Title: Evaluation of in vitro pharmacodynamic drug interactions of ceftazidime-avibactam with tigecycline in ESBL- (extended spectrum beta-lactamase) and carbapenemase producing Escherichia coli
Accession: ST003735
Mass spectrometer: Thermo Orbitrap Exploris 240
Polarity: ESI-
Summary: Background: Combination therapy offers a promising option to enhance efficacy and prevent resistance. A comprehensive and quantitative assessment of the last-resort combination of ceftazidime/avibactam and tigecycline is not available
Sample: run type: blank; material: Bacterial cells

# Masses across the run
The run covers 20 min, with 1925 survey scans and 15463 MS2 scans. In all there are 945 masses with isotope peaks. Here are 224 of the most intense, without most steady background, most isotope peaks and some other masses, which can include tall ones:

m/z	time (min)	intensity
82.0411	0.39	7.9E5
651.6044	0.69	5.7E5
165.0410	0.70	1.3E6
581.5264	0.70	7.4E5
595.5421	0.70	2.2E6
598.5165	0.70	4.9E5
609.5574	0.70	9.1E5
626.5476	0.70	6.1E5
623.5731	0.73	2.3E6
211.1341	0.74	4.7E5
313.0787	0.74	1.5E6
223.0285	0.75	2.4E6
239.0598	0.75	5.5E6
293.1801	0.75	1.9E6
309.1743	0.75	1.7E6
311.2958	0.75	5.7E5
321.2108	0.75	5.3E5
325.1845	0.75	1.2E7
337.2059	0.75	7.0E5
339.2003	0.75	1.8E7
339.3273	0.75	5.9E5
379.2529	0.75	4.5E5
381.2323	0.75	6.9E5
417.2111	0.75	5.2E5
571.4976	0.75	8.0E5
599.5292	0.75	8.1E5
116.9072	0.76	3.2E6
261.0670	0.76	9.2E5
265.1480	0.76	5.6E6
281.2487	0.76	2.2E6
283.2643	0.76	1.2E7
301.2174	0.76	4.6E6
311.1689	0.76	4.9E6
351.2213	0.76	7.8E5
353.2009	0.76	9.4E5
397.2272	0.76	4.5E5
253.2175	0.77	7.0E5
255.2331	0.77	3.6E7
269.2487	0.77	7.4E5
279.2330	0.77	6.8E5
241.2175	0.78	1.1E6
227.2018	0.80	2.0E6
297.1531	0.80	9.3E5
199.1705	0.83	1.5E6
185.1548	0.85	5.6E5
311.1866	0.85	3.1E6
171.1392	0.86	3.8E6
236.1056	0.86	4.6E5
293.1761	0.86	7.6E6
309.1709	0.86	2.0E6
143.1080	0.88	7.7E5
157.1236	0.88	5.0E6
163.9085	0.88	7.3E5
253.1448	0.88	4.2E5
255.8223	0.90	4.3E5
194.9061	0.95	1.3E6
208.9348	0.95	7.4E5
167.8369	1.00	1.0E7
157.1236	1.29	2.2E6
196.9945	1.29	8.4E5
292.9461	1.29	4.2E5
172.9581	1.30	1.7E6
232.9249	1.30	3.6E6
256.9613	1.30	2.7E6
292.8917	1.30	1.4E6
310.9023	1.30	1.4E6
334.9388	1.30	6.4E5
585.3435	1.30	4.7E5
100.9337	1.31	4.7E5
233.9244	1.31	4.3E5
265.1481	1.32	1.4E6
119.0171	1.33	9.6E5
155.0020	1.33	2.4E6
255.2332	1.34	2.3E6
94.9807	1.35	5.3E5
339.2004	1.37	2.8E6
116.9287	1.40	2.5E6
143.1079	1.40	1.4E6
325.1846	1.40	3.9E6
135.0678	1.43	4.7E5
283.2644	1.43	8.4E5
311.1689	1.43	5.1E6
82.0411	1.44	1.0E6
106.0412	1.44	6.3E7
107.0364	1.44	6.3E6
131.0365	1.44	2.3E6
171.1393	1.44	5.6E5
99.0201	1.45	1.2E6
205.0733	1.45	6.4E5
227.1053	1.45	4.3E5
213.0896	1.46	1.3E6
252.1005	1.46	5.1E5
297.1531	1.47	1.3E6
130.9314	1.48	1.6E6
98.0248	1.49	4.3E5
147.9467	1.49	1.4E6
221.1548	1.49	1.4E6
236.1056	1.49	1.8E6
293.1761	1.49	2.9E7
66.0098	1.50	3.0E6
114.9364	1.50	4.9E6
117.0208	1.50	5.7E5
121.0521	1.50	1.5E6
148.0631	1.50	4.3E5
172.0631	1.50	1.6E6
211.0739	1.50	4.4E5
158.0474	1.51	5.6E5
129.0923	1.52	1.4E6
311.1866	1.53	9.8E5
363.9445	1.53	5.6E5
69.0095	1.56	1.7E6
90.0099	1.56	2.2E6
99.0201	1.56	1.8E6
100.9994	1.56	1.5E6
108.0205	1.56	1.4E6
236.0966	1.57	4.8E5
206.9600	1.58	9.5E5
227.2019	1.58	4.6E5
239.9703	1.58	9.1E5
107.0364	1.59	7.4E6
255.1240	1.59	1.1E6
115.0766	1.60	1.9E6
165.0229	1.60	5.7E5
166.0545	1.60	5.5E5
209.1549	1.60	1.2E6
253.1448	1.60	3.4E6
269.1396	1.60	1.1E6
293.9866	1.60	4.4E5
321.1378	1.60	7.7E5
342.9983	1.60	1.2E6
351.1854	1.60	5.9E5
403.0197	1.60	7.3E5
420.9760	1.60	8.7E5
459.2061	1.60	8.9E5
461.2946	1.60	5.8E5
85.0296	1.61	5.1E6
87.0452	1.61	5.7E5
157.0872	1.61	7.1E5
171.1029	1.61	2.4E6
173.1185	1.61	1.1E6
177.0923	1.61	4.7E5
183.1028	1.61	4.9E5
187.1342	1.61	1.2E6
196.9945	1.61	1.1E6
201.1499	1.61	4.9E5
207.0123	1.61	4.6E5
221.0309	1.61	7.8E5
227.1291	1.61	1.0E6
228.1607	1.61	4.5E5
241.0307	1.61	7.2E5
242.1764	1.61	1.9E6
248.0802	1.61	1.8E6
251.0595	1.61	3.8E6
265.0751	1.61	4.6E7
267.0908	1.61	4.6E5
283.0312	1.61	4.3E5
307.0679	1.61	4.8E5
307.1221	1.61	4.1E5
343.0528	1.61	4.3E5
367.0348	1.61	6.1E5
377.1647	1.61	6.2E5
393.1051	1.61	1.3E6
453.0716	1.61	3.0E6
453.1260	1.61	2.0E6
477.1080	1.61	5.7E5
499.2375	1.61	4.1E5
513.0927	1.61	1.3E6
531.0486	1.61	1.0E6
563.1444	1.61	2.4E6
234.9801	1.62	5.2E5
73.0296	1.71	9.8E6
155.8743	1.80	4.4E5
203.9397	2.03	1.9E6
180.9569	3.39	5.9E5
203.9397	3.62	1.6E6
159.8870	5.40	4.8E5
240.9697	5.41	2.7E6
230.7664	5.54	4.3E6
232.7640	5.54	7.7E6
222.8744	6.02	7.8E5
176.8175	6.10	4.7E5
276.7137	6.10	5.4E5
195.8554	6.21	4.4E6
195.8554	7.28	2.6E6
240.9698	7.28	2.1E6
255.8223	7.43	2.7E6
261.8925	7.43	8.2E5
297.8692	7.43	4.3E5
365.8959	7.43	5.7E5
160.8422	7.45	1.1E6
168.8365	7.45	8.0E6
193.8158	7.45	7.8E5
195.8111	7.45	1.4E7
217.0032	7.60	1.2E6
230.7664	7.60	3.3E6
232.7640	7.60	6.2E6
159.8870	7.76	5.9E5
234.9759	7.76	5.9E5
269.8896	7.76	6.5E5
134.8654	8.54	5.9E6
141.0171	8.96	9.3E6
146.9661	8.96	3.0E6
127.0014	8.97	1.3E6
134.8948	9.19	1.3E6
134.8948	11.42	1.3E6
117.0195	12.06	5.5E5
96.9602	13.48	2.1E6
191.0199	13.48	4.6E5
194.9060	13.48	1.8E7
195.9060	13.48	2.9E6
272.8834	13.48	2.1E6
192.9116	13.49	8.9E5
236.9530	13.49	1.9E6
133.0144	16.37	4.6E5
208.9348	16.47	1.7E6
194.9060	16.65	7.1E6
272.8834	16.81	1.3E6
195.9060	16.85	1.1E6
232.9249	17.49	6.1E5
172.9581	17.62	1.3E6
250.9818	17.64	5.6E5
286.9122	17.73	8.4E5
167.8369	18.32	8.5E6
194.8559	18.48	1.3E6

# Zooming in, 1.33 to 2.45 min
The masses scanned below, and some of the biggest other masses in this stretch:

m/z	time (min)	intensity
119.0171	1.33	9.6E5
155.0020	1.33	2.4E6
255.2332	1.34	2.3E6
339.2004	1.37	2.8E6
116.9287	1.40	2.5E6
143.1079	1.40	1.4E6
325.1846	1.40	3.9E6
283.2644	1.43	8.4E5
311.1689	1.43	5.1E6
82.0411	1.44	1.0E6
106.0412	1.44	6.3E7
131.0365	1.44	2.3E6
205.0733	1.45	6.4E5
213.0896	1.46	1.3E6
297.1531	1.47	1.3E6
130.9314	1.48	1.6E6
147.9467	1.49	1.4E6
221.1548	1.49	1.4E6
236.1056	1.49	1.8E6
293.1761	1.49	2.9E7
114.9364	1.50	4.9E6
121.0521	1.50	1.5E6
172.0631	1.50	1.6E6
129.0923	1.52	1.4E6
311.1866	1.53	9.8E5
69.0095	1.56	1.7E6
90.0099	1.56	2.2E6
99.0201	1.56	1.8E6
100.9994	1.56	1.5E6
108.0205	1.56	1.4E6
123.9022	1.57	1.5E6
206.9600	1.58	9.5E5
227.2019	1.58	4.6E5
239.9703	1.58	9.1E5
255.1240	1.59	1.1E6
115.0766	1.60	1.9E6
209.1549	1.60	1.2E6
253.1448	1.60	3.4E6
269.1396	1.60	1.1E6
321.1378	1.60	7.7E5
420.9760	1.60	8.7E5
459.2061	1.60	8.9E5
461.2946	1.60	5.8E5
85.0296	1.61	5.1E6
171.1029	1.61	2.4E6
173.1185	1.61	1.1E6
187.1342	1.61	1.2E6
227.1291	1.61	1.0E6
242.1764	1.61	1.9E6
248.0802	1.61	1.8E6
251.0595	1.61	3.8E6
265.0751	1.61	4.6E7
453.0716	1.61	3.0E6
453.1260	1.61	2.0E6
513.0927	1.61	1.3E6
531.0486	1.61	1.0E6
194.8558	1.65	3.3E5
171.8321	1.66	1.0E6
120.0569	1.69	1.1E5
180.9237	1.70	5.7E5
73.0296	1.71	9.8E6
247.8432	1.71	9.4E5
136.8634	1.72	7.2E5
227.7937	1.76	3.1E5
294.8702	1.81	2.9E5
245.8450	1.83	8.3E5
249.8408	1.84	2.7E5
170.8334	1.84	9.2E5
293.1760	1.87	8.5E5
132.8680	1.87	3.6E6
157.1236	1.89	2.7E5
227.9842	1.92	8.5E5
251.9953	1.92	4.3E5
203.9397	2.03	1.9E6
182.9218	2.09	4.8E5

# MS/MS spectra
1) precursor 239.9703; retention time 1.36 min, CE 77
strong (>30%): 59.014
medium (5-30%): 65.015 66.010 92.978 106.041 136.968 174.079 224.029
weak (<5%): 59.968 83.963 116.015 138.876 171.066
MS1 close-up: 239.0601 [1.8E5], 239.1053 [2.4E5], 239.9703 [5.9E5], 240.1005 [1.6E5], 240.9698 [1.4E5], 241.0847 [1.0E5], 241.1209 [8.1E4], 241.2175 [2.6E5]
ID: Unassigned.

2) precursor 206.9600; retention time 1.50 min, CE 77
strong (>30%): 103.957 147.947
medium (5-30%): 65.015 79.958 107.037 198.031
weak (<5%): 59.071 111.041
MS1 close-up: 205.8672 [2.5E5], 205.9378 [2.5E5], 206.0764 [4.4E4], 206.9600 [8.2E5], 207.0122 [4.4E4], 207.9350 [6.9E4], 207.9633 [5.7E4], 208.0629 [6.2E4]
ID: Tentative formulas, best first: C5H3O7S- 0.59. Top candidate: [M-H]- of C5H4O7S.

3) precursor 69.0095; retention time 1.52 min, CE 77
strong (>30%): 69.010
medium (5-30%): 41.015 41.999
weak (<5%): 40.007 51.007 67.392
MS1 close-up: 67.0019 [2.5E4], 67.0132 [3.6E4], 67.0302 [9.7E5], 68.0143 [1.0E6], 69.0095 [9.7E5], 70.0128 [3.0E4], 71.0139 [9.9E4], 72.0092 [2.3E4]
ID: Ion C2HN2O-, likely [M-H]- of C2H2N2O; structure open. Estimated probability 0.98.
Peak formulas, by exact mass: 41.999 CNO- (HCN lost); 69.010 precursor

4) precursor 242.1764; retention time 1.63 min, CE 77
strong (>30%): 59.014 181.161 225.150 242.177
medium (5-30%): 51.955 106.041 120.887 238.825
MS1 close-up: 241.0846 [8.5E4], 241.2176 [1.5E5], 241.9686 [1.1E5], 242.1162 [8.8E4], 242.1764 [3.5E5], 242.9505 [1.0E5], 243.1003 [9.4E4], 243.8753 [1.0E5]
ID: Ion C13H24NO3-, likely [M-H]- of C13H25NO3; structure open. Estimated probability 0.78. The spectrum may be mixed.
Peak formulas, by exact mass: 59.014 C2H3O2-; 181.161 C12H21O- (CH3NO2 lost); 225.150 C13H21O3- (NH3 lost); 242.177 precursor

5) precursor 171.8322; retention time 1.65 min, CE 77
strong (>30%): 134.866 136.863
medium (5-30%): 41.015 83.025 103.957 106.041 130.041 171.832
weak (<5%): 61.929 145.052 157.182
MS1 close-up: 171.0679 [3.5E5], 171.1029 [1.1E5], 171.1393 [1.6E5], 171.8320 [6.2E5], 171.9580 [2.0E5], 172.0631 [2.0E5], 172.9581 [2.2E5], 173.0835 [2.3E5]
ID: Reads as inorganic or metal-containing ion. This scan alone may not settle the call. Estimated probability 0.78.

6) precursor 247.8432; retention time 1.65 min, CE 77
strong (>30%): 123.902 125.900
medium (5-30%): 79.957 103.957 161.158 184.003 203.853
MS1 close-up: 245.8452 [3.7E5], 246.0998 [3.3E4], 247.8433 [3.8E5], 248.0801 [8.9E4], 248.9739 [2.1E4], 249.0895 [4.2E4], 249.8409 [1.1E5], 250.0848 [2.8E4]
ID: Reads as inorganic or metal-containing ion. Estimated probability 0.80.

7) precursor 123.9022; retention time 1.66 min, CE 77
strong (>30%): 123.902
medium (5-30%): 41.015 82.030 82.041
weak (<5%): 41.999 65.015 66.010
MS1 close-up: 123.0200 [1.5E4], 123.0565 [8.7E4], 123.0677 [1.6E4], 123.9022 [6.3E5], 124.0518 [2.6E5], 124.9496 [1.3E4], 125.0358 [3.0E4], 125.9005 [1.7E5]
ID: Unknown.

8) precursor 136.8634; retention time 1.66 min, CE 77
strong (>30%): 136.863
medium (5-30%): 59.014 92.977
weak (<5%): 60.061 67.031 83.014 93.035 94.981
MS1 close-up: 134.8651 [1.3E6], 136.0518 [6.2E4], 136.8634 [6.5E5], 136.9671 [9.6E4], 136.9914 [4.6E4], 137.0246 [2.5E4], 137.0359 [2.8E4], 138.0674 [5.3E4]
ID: Not annotated.

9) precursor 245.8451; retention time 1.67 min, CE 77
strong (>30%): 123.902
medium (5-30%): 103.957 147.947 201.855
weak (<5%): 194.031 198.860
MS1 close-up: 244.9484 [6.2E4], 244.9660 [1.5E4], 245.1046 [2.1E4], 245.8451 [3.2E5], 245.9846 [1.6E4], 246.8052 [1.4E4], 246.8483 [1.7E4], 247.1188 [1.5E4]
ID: Reads as inorganic or metal-containing ion. Estimated probability 0.80.

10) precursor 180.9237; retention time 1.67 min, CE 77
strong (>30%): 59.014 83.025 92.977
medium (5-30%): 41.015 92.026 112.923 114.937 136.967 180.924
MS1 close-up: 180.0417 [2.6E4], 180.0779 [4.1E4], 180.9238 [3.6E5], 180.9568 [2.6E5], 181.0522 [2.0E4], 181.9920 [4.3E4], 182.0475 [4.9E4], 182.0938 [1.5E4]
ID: No confident match or formula.

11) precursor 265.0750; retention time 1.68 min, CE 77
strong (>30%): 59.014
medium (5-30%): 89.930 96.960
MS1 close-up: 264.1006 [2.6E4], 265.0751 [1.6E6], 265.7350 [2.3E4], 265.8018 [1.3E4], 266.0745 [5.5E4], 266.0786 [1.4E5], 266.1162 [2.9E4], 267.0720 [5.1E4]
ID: Ion C10H17O6S-, likely [M-H]- of C10H18O6S; structure open. Estimated probability 0.75.
Peak formulas, by exact mass: 59.014 C2H3O2-; 96.960 HO4S-

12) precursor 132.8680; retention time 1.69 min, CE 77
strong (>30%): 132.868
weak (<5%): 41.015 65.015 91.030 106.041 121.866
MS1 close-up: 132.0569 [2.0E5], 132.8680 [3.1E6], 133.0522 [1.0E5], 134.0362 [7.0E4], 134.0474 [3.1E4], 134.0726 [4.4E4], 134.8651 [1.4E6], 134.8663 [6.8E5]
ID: No confident match or formula.

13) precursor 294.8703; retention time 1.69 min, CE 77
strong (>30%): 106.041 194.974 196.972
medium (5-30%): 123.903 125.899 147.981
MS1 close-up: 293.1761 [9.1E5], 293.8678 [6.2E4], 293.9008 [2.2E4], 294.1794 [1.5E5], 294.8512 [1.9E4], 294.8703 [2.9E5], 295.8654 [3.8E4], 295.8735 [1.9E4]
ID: Reads as inorganic or metal-containing ion. Estimated probability 0.80.

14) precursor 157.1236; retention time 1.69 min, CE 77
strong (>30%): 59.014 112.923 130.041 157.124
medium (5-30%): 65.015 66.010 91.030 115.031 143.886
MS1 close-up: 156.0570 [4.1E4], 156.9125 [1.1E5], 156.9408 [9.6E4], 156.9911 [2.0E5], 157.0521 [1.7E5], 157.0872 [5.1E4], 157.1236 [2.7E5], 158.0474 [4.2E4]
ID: Ion C9H17O2-, likely [M-H]- of C9H18O2; structure open. The spectrum may be mixed.

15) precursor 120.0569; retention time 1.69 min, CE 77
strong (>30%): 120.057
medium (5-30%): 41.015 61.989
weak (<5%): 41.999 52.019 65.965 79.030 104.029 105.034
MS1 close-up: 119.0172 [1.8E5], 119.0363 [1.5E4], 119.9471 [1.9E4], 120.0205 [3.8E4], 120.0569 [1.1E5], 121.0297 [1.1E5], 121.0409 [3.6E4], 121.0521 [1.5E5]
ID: Ion formula probably C6H6N3-. This scan alone may not settle the call. Estimated probability 0.82.
Peak formulas, by exact mass: 52.019 C3H2N- (C3H4N2 lost); 79.030 C4H3N2- (C2H3N lost); 105.034 C5H3N3-•; 120.057 precursor

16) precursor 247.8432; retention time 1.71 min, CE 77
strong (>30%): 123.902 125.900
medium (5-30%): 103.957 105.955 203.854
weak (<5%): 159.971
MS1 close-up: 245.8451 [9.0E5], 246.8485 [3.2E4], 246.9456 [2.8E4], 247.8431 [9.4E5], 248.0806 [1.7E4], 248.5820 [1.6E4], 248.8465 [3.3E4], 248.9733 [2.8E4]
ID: Reads as inorganic or metal-containing ion. Estimated probability 0.80.

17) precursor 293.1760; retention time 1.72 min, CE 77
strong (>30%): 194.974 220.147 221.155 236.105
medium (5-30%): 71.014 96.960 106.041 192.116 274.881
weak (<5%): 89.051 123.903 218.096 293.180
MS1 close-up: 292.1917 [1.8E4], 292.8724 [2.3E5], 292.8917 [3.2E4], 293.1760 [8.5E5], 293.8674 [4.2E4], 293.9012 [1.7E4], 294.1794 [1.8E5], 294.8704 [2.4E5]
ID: Tentative formulas, best first: C17H25O4- 0.87. Top candidate: [M+CH3COO]- of C15H22O2. Under C17H25O4-: assigned ions: 221.155 C14H21O2-, 71.014 C3H3O2-. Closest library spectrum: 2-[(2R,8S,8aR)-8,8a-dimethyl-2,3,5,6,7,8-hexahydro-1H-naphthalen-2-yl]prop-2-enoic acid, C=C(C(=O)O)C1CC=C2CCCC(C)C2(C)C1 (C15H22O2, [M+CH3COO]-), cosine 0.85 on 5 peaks; too weak to name it.

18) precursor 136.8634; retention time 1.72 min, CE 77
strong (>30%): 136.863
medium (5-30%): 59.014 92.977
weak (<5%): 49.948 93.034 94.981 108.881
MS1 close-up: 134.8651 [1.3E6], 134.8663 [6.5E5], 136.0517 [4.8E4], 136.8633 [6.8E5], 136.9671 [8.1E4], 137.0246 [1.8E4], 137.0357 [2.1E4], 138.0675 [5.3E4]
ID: Unknown.

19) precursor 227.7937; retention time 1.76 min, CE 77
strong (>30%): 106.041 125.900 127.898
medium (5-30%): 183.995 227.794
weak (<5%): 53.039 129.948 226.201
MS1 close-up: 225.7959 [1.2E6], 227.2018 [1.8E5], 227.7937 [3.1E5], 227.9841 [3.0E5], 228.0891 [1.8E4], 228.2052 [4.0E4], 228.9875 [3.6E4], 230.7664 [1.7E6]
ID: Reads as inorganic or metal-containing ion. Estimated probability 0.80. The spectrum may be mixed.

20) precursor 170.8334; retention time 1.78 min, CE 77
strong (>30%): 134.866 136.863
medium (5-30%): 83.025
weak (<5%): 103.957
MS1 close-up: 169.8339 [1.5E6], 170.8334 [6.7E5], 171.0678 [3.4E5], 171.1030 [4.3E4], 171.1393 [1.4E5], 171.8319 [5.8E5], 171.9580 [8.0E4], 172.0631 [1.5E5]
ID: Reads as inorganic or metal-containing ion. Estimated probability 0.65.

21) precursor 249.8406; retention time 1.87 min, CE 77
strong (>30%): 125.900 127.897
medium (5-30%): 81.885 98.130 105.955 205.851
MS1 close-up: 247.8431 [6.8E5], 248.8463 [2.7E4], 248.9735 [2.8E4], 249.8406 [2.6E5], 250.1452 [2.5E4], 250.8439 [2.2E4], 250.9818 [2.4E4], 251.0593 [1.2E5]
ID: Reads as inorganic or metal-containing ion. Estimated probability 0.80.

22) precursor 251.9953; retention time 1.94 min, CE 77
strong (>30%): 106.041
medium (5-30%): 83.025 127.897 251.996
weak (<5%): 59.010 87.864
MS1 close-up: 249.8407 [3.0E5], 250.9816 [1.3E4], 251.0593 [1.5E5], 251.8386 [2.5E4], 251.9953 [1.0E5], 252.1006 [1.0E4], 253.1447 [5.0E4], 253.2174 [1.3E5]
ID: Not annotated.

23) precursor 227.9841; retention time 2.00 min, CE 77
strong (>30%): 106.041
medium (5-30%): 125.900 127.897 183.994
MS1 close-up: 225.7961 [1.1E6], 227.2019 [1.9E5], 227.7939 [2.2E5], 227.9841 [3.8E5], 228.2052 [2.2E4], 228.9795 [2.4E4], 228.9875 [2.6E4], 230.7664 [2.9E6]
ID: Losses from the precursor: CO2 to 183.994.

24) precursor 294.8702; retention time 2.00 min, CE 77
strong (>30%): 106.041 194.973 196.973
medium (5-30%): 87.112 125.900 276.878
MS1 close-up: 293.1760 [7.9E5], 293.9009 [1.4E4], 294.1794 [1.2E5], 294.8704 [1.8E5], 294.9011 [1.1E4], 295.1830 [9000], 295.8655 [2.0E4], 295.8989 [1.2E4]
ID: Reads as inorganic or metal-containing ion. Estimated probability 0.80.

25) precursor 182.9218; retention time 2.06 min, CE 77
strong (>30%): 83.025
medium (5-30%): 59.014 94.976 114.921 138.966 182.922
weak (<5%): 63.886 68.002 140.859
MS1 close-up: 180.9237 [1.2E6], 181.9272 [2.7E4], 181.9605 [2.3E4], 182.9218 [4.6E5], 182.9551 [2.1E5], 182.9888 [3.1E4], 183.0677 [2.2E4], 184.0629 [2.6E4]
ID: Unassigned.

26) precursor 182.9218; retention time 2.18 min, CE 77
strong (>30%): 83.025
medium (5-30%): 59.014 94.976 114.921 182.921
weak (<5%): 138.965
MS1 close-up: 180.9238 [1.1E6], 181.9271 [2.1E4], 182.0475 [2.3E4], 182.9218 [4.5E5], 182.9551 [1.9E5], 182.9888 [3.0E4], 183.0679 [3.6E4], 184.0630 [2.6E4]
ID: Unassigned.

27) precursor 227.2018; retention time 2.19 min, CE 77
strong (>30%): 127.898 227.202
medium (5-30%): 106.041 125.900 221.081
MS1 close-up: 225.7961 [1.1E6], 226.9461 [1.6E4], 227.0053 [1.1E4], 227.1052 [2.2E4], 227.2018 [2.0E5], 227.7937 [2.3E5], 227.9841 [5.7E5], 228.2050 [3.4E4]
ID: Composition C14H27O2-; not identified further. This scan alone may not settle the call.

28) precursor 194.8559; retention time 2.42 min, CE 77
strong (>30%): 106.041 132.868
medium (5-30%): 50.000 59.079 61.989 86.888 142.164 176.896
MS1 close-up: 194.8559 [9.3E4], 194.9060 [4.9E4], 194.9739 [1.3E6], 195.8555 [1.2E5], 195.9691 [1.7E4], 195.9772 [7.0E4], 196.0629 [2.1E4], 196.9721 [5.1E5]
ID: Reads as inorganic or metal-containing ion. This scan alone may not settle the call. Estimated probability 0.75. The spectrum may be mixed.

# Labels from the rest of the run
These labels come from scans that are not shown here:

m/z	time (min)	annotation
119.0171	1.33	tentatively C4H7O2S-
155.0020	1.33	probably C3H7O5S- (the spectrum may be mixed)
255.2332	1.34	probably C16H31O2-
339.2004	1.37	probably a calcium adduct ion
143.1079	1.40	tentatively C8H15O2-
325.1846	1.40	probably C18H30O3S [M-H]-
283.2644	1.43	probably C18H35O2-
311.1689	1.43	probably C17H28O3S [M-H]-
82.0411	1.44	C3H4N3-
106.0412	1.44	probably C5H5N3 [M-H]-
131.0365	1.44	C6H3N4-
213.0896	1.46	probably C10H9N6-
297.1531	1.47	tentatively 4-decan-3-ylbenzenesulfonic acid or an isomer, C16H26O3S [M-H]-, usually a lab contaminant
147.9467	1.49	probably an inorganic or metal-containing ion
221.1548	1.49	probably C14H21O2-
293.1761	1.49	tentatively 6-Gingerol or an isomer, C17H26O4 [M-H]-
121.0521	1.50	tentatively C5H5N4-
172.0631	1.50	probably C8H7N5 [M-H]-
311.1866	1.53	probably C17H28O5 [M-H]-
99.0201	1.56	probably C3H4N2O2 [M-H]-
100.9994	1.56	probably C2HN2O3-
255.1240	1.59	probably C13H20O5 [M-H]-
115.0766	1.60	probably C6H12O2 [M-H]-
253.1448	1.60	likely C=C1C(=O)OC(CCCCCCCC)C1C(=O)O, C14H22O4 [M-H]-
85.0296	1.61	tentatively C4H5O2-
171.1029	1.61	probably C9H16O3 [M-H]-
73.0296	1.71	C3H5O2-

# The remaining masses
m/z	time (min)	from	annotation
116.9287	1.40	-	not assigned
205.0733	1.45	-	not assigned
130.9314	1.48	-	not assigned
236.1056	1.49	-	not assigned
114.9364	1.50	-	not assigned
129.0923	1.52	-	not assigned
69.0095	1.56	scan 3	probably C2H2N2O [M-H]-
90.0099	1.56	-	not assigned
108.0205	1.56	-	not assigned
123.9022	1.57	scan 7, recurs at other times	not assigned (perhaps background, or a peak's tail)
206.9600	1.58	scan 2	not assigned
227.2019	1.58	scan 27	probably C14H27O2-
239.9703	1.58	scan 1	not assigned
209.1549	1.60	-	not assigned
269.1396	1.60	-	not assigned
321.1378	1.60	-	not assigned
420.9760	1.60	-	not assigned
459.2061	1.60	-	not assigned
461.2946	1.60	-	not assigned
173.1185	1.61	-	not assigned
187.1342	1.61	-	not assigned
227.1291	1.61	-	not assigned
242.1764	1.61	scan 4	probably C13H25NO3 [M-H]- (the spectrum may be mixed)
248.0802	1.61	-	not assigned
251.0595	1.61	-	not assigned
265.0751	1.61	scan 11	probably C10H18O6S [M-H]-
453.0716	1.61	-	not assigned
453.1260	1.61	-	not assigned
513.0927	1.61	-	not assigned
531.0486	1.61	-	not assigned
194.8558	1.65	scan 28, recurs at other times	probably an inorganic or metal-containing ion (perhaps background, or a peak's tail)
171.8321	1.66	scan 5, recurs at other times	probably an inorganic or metal-containing ion (perhaps background, or a peak's tail)
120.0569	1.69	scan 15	tentatively C6H6N3-
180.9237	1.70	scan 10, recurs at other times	not assigned (perhaps background, or a peak's tail)
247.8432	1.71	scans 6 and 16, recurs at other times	probably an inorganic or metal-containing ion (perhaps background, or a peak's tail)
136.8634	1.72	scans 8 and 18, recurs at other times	not assigned (perhaps background, or a peak's tail)
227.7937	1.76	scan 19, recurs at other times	probably an inorganic or metal-containing ion (perhaps background, or a peak's tail)
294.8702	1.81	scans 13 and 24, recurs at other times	probably an inorganic or metal-containing ion (perhaps background, or a peak's tail)
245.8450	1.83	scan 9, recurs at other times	probably an inorganic or metal-containing ion (perhaps background, or a peak's tail)
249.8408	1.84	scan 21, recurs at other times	probably an inorganic or metal-containing ion (perhaps background, or a peak's tail)
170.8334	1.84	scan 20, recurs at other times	probably an inorganic or metal-containing ion (perhaps background, or a peak's tail)
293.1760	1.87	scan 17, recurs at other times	not assigned (perhaps background, or a peak's tail)
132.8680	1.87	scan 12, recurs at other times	not assigned (perhaps background, or a peak's tail)
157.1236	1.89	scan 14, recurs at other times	probably C9H18O2 [M-H]- (the spectrum may be mixed) (perhaps background, or a peak's tail)
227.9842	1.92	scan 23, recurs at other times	not assigned (perhaps background, or a peak's tail)
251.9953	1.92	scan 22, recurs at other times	not assigned (perhaps background, or a peak's tail)
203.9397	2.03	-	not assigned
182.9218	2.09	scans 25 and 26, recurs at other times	not assigned (perhaps background, or a peak's tail)